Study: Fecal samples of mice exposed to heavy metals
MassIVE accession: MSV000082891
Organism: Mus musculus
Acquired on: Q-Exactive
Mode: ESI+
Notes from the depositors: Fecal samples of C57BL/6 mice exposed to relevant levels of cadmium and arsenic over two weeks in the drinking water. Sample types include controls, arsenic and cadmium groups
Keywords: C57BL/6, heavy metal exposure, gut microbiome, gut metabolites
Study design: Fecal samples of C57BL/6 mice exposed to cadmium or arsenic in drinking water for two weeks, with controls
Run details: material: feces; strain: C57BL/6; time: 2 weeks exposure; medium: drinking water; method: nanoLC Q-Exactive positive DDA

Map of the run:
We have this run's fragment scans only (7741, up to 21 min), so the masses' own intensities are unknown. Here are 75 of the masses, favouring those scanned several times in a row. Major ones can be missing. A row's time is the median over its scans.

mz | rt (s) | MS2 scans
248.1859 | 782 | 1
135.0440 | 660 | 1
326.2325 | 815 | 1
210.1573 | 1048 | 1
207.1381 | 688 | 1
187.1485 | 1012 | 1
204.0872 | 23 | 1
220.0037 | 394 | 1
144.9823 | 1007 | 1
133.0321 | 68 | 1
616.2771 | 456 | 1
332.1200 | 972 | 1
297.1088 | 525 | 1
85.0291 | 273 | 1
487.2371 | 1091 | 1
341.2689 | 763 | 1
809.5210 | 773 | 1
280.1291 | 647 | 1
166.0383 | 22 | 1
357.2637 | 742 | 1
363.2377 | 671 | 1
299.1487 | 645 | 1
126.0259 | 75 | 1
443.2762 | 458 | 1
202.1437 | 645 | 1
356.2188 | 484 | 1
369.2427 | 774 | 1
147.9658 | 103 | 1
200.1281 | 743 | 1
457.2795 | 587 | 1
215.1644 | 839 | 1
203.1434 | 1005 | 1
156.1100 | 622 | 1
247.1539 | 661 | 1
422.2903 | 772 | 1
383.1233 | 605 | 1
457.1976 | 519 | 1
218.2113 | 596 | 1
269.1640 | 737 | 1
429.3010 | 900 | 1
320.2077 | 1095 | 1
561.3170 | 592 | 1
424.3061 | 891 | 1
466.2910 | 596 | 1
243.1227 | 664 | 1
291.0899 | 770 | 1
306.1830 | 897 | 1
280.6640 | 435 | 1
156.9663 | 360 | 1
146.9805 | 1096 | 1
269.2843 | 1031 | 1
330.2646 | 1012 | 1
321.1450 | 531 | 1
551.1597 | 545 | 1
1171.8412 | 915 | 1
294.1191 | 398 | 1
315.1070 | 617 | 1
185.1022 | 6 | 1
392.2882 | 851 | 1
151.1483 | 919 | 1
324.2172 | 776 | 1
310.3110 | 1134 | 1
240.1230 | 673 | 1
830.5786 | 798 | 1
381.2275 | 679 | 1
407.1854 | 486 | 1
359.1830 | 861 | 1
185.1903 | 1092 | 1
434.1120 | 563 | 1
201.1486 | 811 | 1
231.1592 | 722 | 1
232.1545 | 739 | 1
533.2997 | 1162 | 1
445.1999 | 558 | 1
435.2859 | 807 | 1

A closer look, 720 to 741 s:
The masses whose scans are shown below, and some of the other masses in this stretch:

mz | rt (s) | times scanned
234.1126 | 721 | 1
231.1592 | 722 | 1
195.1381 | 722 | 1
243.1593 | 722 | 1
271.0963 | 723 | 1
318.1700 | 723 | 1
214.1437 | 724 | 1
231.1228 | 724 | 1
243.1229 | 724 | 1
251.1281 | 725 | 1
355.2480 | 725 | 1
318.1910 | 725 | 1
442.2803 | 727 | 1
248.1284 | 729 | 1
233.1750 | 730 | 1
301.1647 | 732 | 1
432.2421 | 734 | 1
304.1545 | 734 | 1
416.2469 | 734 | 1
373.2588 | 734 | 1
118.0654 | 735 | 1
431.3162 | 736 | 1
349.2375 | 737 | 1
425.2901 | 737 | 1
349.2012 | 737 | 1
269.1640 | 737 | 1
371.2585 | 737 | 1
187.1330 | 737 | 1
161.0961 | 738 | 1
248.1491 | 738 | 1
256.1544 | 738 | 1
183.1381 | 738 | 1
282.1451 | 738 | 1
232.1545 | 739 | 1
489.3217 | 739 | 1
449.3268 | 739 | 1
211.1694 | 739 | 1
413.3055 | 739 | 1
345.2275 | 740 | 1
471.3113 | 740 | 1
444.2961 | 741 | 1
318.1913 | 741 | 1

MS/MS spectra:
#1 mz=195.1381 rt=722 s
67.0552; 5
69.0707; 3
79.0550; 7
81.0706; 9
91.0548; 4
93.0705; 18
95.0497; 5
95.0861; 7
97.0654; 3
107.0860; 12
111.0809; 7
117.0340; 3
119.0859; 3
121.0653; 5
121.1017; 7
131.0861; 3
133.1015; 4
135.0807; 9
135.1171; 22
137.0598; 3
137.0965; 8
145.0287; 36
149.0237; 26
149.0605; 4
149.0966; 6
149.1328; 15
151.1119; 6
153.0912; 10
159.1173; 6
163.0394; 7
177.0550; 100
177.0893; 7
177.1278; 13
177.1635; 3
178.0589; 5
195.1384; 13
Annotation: Composition C12H19O2+; not identified further. Much of the strong signal is not assigned to this ion.

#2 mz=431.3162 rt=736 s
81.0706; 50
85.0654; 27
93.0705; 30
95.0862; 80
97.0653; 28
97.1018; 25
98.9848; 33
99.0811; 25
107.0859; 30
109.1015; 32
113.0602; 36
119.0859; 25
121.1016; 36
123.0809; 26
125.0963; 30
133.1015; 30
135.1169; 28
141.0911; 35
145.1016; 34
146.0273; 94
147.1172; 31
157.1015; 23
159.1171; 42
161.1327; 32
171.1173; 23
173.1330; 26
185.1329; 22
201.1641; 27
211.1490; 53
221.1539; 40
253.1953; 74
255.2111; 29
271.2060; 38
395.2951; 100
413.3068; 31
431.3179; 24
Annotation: Composition C27H43O4+; not identified further. Confidence 1.00. Class: Steroids and steroid derivatives.
Assigned peaks: 431.3179: precursor; 413.3068: C27H41O3+ (loss of H2O); 395.2951: C27H39O2+ (loss of 2 H2O); 271.2060: C19H27O+; 255.2111: C19H27+; 253.1953: C19H25+; 221.1539: C14H21O2+; 211.1490: C16H19+; 201.1641: C15H21+; 185.1329: C14H17+; 173.1330: C13H17+; 171.1173: C13H15+; 161.1327: C12H17+; 159.1171: C12H15+; 157.1015: C12H13+; 147.1172: C11H15+; 145.1016: C11H13+; 141.0911: C8H13O2+; 135.1169: C10H15+; 133.1015: C10H13+; 125.0963: C8H13O+; 123.0809: C8H11O+; 121.1016: C9H13+; 119.0859: C9H11+; 113.0602: C6H9O2+; 109.1015: C8H13+; 107.0859: C8H11+; 99.0811: C6H11O+; 97.1018: C7H13+; 97.0653: C6H9O+; 95.0862: C7H11+; 93.0705: C7H9+; 85.0654: C5H9O+; 81.0706: C6H9+

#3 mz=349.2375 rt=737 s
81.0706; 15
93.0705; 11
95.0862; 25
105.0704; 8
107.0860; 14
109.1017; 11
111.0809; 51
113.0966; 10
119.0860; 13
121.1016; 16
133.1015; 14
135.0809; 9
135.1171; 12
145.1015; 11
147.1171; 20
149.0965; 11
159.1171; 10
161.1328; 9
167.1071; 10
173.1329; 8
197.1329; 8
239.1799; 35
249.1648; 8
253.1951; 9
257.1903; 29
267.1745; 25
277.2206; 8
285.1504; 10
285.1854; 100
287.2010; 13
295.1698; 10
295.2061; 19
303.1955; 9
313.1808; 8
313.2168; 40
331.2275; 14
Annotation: Likely formula C21H32O4 ([M+H]+, ion C21H33O4+). Confidence 0.77.
Assigned peaks: 331.2275: C21H31O3+ (loss of H2O); 313.2168: C21H29O2+ (loss of 2 H2O); 303.1955: C19H27O3+ (loss of C2H6O); 295.2061: C21H27O+ (loss of 3 H2O); 287.2010: C19H27O2+ (loss of C2H6O2); 285.1854: C19H25O2+; 267.1745: C19H23O+; 257.1903: C18H25O+ (loss of C3H8O3); 253.1951: C19H25+; 249.1648: C19H21+; 239.1799: C18H23+; 173.1329: C13H17+; 167.1071: C10H15O2+; 161.1328: C12H17+; 159.1171: C12H15+; 149.0965: C10H13O+; 147.1171: C11H15+; 145.1015: C11H13+; 135.1171: C10H15+; 135.0809: C9H11O+; 133.1015: C10H13+; 121.1016: C9H13+; 119.0860: C9H11+; 113.0966: C7H13O+; 111.0809: C7H11O+; 109.1017: C8H13+; 107.0860: C8H11+; 105.0704: C8H9+; 95.0862: C7H11+; 93.0705: C7H9+; 81.0706: C6H9+

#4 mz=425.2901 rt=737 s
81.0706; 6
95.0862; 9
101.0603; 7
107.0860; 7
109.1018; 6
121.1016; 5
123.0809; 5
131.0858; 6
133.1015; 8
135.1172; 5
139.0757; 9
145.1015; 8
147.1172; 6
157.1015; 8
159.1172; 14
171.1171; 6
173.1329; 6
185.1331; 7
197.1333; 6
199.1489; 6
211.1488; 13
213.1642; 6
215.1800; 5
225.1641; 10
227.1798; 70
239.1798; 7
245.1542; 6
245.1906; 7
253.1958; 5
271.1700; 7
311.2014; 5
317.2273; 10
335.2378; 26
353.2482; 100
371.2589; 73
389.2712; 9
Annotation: Likely formula C24H40O6 ([M+H]+, ion C24H41O6+). Confidence 0.96. Class: Steroids and steroid derivatives.
Ranked candidates for C24H40O6 [M+H]+: CC(CCC(=O)O)C1CCC2C3C(O)C(O)C4CC(O)CCC4(C)C3CC(O)C12C 0.17; CC(CCC(=O)O)C1(O)CCC2C3C(O)CC4CC(O)CCC4(C)C3CC(O)C21C 0.12; CC(CCC(=O)O)C1C(O)CC2C3C(O)CC4CC(O)CCC4(C)C3CC(O)C21C 0.08; 1beta-Hydroxycholic acid, CC(CCC(=O)O)C1CCC2C3C(O)CC4CC(O)CC(O)C4(C)C3CC(O)C12C 0.08; other 0.55
Assigned peaks: 389.2712: C24H37O4+ (loss of 2 H2O); 371.2589: C24H35O3+ (loss of 3 H2O); 353.2482: C24H33O2+; 335.2378: C24H31O+; 311.2014: C21H27O2+; 245.1906: C17H25O+; 227.1798: C17H23+; 225.1641: C17H21+; 215.1800: C16H23+; 213.1642: C16H21+; 211.1488: C16H19+; 199.1489: C15H19+; 197.1333: C15H17+; 185.1331: C14H17+; 173.1329: C13H17+; 171.1171: C13H15+; 159.1172: C12H15+; 157.1015: C12H13+; 147.1172: C11H15+; 145.1015: C11H13+; 139.0757: C8H11O2+; 135.1172: C10H15+; 133.1015: C10H13+; 131.0858: C10H11+; 123.0809: C8H11O+; 121.1016: C9H13+; 109.1018: C8H13+; 107.0860: C8H11+; 101.0603: C5H9O2+; 95.0862: C7H11+; 81.0706: C6H9+

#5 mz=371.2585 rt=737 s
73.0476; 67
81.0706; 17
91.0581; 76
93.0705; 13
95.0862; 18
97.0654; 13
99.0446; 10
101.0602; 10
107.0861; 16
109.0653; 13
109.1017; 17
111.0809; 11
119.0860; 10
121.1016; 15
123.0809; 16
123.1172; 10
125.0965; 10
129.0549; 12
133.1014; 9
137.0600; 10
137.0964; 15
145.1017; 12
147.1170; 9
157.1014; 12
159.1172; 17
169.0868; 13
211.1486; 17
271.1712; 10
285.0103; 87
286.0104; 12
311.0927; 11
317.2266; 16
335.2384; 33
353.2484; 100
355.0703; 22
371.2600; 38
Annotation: Composition C24H35O3+; not identified further. Confidence 1.00. Class: Steroids and steroid derivatives. May be an in-source fragment.
Assigned peaks: 371.2600: precursor; 353.2484: C24H33O2+ (loss of H2O); 335.2384: C24H31O+ (loss of 2 H2O); 317.2266: C24H29+ (loss of 3 H2O); 271.1712: C18H23O2+; 211.1486: C16H19+; 169.0868: C9H13O3+; 159.1172: C12H15+; 157.1014: C12H13+; 147.1170: C11H15+; 145.1017: C11H13+; 137.0964: C9H13O+; 137.0600: C8H9O2+; 133.1014: C10H13+; 129.0549: C6H9O3+; 125.0965: C8H13O+; 123.1172: C9H15+; 123.0809: C8H11O+; 121.1016: C9H13+; 119.0860: C9H11+; 111.0809: C7H11O+; 109.1017: C8H13+; 109.0653: C7H9O+; 107.0861: C8H11+; 101.0602: C5H9O2+; 99.0446: C5H7O2+; 97.0654: C6H9O+; 95.0862: C7H11+; 93.0705: C7H9+; 81.0706: C6H9+

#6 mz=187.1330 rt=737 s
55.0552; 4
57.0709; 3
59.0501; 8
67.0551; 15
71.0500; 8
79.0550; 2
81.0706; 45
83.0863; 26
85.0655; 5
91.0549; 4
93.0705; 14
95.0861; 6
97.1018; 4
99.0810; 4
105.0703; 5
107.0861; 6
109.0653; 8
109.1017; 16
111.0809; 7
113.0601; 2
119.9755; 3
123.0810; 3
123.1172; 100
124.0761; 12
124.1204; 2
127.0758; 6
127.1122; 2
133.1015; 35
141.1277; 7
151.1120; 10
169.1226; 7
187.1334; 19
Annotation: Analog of 3-hydroxy-8-undecenoic acid (CCC=CCCCCC(O)CC(=O)O); mass difference -14.0157, -CH2. 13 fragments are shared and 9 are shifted. So [M+H]+ of C10H18O3. The link is tentative.
Assigned peaks: 187.1334: precursor; 169.1226: C10H17O2+ (loss of H2O); 151.1120: C10H15O+ (loss of 2 H2O); 141.1277: C9H17O+ (loss of CH2O2); 133.1015: C10H13+ (loss of 3 H2O); 127.1122: C8H15O+ (loss of C2H4O2); 127.0758: C7H11O2+ (loss of C3H8O); 123.1172: C9H15+ (loss of CH2O2 + H2O); 123.0810: C8H11O+; 113.0601: C6H9O2+ (loss of C4H10O); 109.1017: C8H13+ (loss of C2H6O3); 109.0653: C7H9O+; 107.0861: C8H11+; 105.0703: C8H9+; 97.1018: C7H13+ (loss of C3H6O3); 95.0861: C7H11+ (loss of C3H8O3); 93.0705: C7H9+; 91.0549: C7H7+; 85.0655: C5H9O+; 83.0863: C6H11+; 81.0706: C6H9+; 79.0550: C6H7+; 71.0500: C4H7O+; 67.0551: C5H7+; 59.0501: C3H7O+; 57.0709: C4H9+; 55.0552: C4H7+

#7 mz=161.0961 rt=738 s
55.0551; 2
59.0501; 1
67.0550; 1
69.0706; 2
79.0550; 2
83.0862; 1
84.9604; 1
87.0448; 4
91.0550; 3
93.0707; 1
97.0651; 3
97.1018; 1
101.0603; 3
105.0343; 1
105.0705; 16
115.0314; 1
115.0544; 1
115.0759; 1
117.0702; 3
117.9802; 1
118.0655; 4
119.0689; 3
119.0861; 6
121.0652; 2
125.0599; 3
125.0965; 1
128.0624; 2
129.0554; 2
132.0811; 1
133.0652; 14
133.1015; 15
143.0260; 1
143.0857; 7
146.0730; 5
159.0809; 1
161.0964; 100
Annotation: Ion formula probably C11H13O+. Confidence 0.81.
Assigned peaks: 161.0964: precursor; 146.0730: C10H10O+•; 143.0857: C11H11+ (loss of H2O); 133.1015: C10H13+ (loss of CO); 133.0652: C9H9O+ (loss of C2H4); 128.0624: C10H8+•; 121.0652: C8H9O+ (loss of C3H4); 119.0861: C9H11+ (loss of C2H2O); 117.0702: C9H9+ (loss of C2H4O); 105.0705: C8H9+ (loss of C3H4O); 97.0651: C6H9O+ (loss of C5H4); 91.0550: C7H7+ (loss of C4H6O); 79.0550: C6H7+ (loss of C5H6O); 69.0706: C5H9+ (loss of C6H4O); 59.0501: C3H7O+; 55.0551: C4H7+

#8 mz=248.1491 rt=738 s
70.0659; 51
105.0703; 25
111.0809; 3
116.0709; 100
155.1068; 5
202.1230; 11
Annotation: Composition C11H22NO5+; not identified further. Confidence 0.99. Class: Carboxylic acids and derivatives.
Assigned peaks: 155.1068: C9H15O2+ (loss of C2H7NO3); 116.0709: C5H10NO2+; 105.0703: C8H9+; 70.0659: C4H8N+

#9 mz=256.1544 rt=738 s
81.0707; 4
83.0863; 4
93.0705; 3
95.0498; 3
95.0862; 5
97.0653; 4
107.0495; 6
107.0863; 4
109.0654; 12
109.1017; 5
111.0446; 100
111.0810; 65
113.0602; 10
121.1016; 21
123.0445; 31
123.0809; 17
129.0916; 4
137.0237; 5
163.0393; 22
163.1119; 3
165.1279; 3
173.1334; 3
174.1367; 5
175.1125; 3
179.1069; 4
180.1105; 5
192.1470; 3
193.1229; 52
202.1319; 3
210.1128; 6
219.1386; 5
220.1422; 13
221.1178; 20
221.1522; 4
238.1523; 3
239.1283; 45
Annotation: Likely formula C13H18O4 ([M+NH4]+, ion C13H22NO4+). Confidence 0.94.
Assigned peaks: 239.1283: C13H19O4+ (loss of NH3); 221.1178: C13H17O3+ (loss of H2O + NH3); 210.1128: C11H16NO3+ (loss of C2H6O); 193.1229: C12H17O2+ (loss of CH5NO2); 179.1069: C11H15O2+ (loss of C2H7NO2); 137.0237: C7H5O3+; 123.0809: C8H11O+; 123.0445: C7H7O2+; 121.1016: C9H13+; 113.0602: C6H9O2+; 111.0810: C7H11O+; 111.0446: C6H7O2+; 109.1017: C8H13+; 109.0654: C7H9O+; 107.0495: C7H7O+; 97.0653: C6H9O+; 95.0862: C7H11+

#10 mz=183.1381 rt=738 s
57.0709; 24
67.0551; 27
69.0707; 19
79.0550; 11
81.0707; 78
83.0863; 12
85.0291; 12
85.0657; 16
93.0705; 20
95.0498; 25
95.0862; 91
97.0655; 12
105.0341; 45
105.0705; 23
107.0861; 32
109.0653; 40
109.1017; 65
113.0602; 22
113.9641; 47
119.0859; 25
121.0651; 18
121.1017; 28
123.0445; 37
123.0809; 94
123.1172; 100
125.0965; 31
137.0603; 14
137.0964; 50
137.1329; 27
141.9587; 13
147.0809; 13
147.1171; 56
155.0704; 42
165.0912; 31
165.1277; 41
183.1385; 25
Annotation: Likely formula C11H18O2 ([M+H]+, ion C11H19O2+). Confidence 0.95.
Assigned peaks: 183.1385: precursor; 165.1277: C11H17O+ (loss of H2O); 147.1171: C11H15+ (loss of 2 H2O); 137.1329: C10H17+ (loss of CH2O2); 137.0964: C9H13O+ (loss of C2H6O); 125.0965: C8H13O+ (loss of C3H6O); 123.1172: C9H15+ (loss of C2H4O2); 123.0809: C8H11O+ (loss of C3H8O); 121.1017: C9H13+ (loss of C2H6O2); 121.0651: C8H9O+; 119.0859: C9H11+; 113.0602: C6H9O2+ (loss of C5H10); 109.1017: C8H13+ (loss of C3H6O2); 109.0653: C7H9O+ (loss of C4H10O); 107.0861: C8H11+ (loss of C3H8O2); 105.0705: C8H9+; 97.0655: C6H9O+ (loss of C5H10O); 95.0862: C7H11+ (loss of C4H8O2); 95.0498: C6H7O+ (loss of C5H12O); 93.0705: C7H9+ (loss of C4H10O2); 85.0657: C5H9O+ (loss of C6H10O); 85.0291: C4H5O2+ (loss of C7H14); 83.0863: C6H11+; 81.0707: C6H9+; 79.0550: C6H7+; 69.0707: C5H9+; 67.0551: C5H7+; 57.0709: C4H9+

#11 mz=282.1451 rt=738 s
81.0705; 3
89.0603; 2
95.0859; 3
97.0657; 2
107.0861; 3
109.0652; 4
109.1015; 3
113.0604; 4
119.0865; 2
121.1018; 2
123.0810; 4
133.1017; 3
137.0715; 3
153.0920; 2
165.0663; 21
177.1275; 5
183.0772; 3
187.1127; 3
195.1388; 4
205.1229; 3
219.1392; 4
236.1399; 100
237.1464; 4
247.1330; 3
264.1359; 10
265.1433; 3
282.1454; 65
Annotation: Likely formula C13H19N3O4 ([M+H]+, ion C13H20N3O4+). Confidence 0.98. Class: Carboxylic acids and derivatives.
Ranked candidates for C13H19N3O4 [M+H]+: Cc1nc(=O)[nH]c(C)c1CC(=O)NC(C(=O)O)C(C)C 0.47; Cc1nn(C)c(=O)c(C(=O)NC(C(=O)O)C(C)C)c1C 0.05; other 0.48
Assigned peaks: 282.1454: precursor; 264.1359: C13H18N3O3+ (loss of H2O); 236.1399: C12H18N3O2+ (loss of CH2O2); 195.1388: C12H19O2+ (loss of CHN3O2); 177.1275: C12H17O+; 165.0663: C8H9N2O2+; 123.0810: C8H11O+; 109.0652: C7H9O+

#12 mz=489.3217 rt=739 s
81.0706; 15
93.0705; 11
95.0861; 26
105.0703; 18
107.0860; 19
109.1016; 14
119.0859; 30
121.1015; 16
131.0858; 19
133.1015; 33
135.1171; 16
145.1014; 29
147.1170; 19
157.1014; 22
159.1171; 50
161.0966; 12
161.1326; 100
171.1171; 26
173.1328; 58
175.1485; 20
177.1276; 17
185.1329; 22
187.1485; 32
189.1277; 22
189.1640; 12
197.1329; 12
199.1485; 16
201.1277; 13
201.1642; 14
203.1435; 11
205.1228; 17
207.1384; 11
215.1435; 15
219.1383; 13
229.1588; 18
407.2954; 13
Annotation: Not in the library, but it fragments like 11-Anhydro-16-oxoalisol A (CC(CC(O)C(O)C(C)(C)O)C1=C2C=CC3C4(C)CCC(=O)C(C)(C)C4CCC3(C)C2(C)CC1=O) offset by +1.9793 = +O -CH2. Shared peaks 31, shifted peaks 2. So [M+H]+ of C29H44O6. The link is tentative.
Assigned peaks: 229.1588: C16H21O+; 215.1435: C15H19O+; 207.1384: C13H19O2+; 205.1228: C13H17O2+; 203.1435: C14H19O+; 201.1277: C14H17O+; 199.1485: C15H19+; 197.1329: C15H17+; 189.1277: C13H17O+; 187.1485: C14H19+; 185.1329: C14H17+; 173.1328: C13H17+; 171.1171: C13H15+; 161.1326: C12H17+; 161.0966: C11H13O+; 159.1171: C12H15+; 157.1014: C12H13+; 147.1170: C11H15+; 145.1014: C11H13+; 135.1171: C10H15+; 133.1015: C10H13+; 131.0858: C10H11+; 121.1015: C9H13+; 119.0859: C9H11+; 109.1016: C8H13+; 107.0860: C8H11+; 105.0703: C8H9+; 95.0861: C7H11+; 93.0705: C7H9+; 81.0706: C6H9+

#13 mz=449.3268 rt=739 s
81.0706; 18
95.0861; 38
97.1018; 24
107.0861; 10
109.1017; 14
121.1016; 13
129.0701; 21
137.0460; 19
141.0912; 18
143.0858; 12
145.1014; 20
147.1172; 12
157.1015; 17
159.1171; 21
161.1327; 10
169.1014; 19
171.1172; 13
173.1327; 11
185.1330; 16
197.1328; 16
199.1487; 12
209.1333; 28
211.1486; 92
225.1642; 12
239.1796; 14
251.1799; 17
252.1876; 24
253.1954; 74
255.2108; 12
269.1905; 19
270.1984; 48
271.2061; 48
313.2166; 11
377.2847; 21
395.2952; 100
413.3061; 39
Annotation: Composition C27H45O5+; not identified further. Confidence 1.00. Class: Steroids and steroid derivatives.
Ranked candidates: CC(CCCC(C)C1C(O)CC2C3C(O)CC4CC(O)CCC4(C)C3CC(O)C21C)C(=O)O as [M+H-H2O]+ 0.15; 7beta,12alpha-Dihydroxy-3-oxo-5beta-cholestan-26-oic acid, CC(CCCC(C)C1CCC2C3C(O)CC4CC(=O)CCC4(C)C3CC(O)C12C)C(=O)O as [M+H]+ 0.07; other 0.78
Assigned peaks: 413.3061: C27H41O3+ (loss of 2 H2O); 395.2952: C27H39O2+ (loss of 3 H2O); 377.2847: C27H37O+; 271.2061: C19H27O+; 270.1984: C19H26O+•; 255.2108: C19H27+; 239.1796: C18H23+; 225.1642: C17H21+; 211.1486: C16H19+; 209.1333: C16H17+; 199.1487: C15H19+; 197.1328: C15H17+; 185.1330: C14H17+; 173.1327: C13H17+; 171.1172: C13H15+; 169.1014: C13H13+; 161.1327: C12H17+; 159.1171: C12H15+; 157.1015: C12H13+; 147.1172: C11H15+; 145.1014: C11H13+; 143.0858: C11H11+; 141.0912: C8H13O2+; 137.0460: C4H9O5+; 129.0701: C10H9+; 121.1016: C9H13+; 109.1017: C8H13+; 107.0861: C8H11+; 97.1018: C7H13+; 95.0861: C7H11+; 81.0706: C6H9+

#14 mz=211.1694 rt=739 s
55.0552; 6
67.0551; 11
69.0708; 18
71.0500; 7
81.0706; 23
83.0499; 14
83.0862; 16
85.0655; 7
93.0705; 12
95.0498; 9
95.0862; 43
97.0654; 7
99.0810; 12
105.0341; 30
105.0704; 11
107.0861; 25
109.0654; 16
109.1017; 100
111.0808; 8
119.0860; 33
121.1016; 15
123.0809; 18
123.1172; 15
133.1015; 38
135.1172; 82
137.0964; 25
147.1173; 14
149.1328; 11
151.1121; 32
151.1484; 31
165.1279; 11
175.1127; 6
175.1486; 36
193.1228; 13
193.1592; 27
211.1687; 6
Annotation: Likely formula C13H22O2 ([M+H]+, ion C13H23O2+). Confidence 0.82.
Assigned peaks: 211.1687: precursor; 193.1592: C13H21O+ (loss of H2O); 175.1486: C13H19+ (loss of 2 H2O); 165.1279: C11H17O+ (loss of C2H6O); 151.1484: C11H19+ (loss of C2H4O2); 151.1121: C10H15O+ (loss of C3H8O); 149.1328: C11H17+ (loss of C2H6O2); 147.1173: C11H15+; 137.0964: C9H13O+ (loss of C4H10O); 135.1172: C10H15+ (loss of C3H8O2); 133.1015: C10H13+; 123.1172: C9H15+ (loss of C4H8O2); 123.0809: C8H11O+ (loss of C5H12O); 121.1016: C9H13+ (loss of C4H10O2); 111.0808: C7H11O+; 109.1017: C8H13+; 109.0654: C7H9O+; 107.0861: C8H11+; 105.0704: C8H9+; 99.0810: C6H11O+; 97.0654: C6H9O+; 95.0862: C7H11+; 95.0498: C6H7O+; 93.0705: C7H9+; 85.0655: C5H9O+; 83.0862: C6H11+; 83.0499: C5H7O+; 81.0706: C6H9+; 71.0500: C4H7O+; 69.0708: C5H9+; 67.0551: C5H7+; 55.0552: C4H7+

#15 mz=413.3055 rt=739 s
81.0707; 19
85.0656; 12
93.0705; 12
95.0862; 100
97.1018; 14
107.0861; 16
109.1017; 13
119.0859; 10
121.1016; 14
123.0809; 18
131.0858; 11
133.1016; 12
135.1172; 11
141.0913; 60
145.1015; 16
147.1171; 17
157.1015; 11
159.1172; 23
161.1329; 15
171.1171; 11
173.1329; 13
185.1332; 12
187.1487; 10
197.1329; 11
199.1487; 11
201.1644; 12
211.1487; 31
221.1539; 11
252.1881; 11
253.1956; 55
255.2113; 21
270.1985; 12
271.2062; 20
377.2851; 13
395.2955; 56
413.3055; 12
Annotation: Composition C27H41O3+; not identified further. Confidence 1.00. Class: Steroids and steroid derivatives. May be an in-source fragment.
Assigned peaks: 413.3055: precursor; 395.2955: C27H39O2+ (loss of H2O); 377.2851: C27H37O+ (loss of 2 H2O); 271.2062: C19H27O+; 270.1985: C19H26O+•; 255.2113: C19H27+; 253.1956: C19H25+; 252.1881: C19H24+•; 221.1539: C14H21O2+; 211.1487: C16H19+; 201.1644: C15H21+; 199.1487: C15H19+; 197.1329: C15H17+; 187.1487: C14H19+; 185.1332: C14H17+; 173.1329: C13H17+; 171.1171: C13H15+; 161.1329: C12H17+; 159.1172: C12H15+; 157.1015: C12H13+; 147.1171: C11H15+; 145.1015: C11H13+; 141.0913: C8H13O2+; 135.1172: C10H15+; 133.1016: C10H13+; 131.0858: C10H11+; 123.0809: C8H11O+; 121.1016: C9H13+; 119.0859: C9H11+; 109.1017: C8H13+; 107.0861: C8H11+; 97.1018: C7H13+; 95.0862: C7H11+; 93.0705: C7H9+; 85.0656: C5H9O+; 81.0707: C6H9+

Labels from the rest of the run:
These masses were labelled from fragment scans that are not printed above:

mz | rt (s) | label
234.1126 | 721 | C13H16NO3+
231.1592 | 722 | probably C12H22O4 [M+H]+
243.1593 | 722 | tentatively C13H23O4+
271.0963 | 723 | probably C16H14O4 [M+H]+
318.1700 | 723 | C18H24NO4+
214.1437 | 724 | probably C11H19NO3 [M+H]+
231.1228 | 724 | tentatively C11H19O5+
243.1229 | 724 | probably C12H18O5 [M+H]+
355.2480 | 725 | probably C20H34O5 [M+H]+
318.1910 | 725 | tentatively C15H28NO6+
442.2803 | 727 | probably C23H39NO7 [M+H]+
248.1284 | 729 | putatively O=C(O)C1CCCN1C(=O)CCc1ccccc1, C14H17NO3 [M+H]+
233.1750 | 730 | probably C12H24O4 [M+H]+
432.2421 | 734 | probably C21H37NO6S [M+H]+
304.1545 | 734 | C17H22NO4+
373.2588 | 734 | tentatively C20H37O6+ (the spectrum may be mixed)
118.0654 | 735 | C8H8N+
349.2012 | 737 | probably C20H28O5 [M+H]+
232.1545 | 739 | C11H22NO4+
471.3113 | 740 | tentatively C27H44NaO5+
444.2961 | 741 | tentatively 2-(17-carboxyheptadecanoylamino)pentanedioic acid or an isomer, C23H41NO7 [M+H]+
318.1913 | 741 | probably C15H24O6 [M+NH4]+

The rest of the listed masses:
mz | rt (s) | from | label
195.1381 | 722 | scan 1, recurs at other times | probably C12H19O2+ (the spectrum may be mixed) (perhaps background, or a peak's tail)
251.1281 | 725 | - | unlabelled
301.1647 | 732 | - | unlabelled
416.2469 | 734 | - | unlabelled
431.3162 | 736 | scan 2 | C27H43O4+
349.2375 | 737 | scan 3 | probably C21H32O4 [M+H]+
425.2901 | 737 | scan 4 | probably C24H40O6 [M+H]+
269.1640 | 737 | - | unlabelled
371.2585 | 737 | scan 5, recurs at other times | C24H35O3+ (perhaps background, or a peak's tail)
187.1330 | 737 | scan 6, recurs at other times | probably C10H18O3 [M+H]+ (perhaps background, or a peak's tail)
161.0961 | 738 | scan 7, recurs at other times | tentatively C11H13O+ (perhaps background, or a peak's tail)
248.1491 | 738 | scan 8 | C11H22NO5+
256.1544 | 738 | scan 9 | probably C13H18O4 [M+NH4]+
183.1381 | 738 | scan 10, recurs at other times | probably C11H18O2 [M+H]+ (perhaps background, or a peak's tail)
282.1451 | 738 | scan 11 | probably C13H19N3O4 [M+H]+
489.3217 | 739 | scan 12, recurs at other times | probably C29H44O6 [M+H]+ (perhaps background, or a peak's tail)
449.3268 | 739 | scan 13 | C27H45O5+
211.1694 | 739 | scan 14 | probably C13H22O2 [M+H]+
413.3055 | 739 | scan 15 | C27H41O3+
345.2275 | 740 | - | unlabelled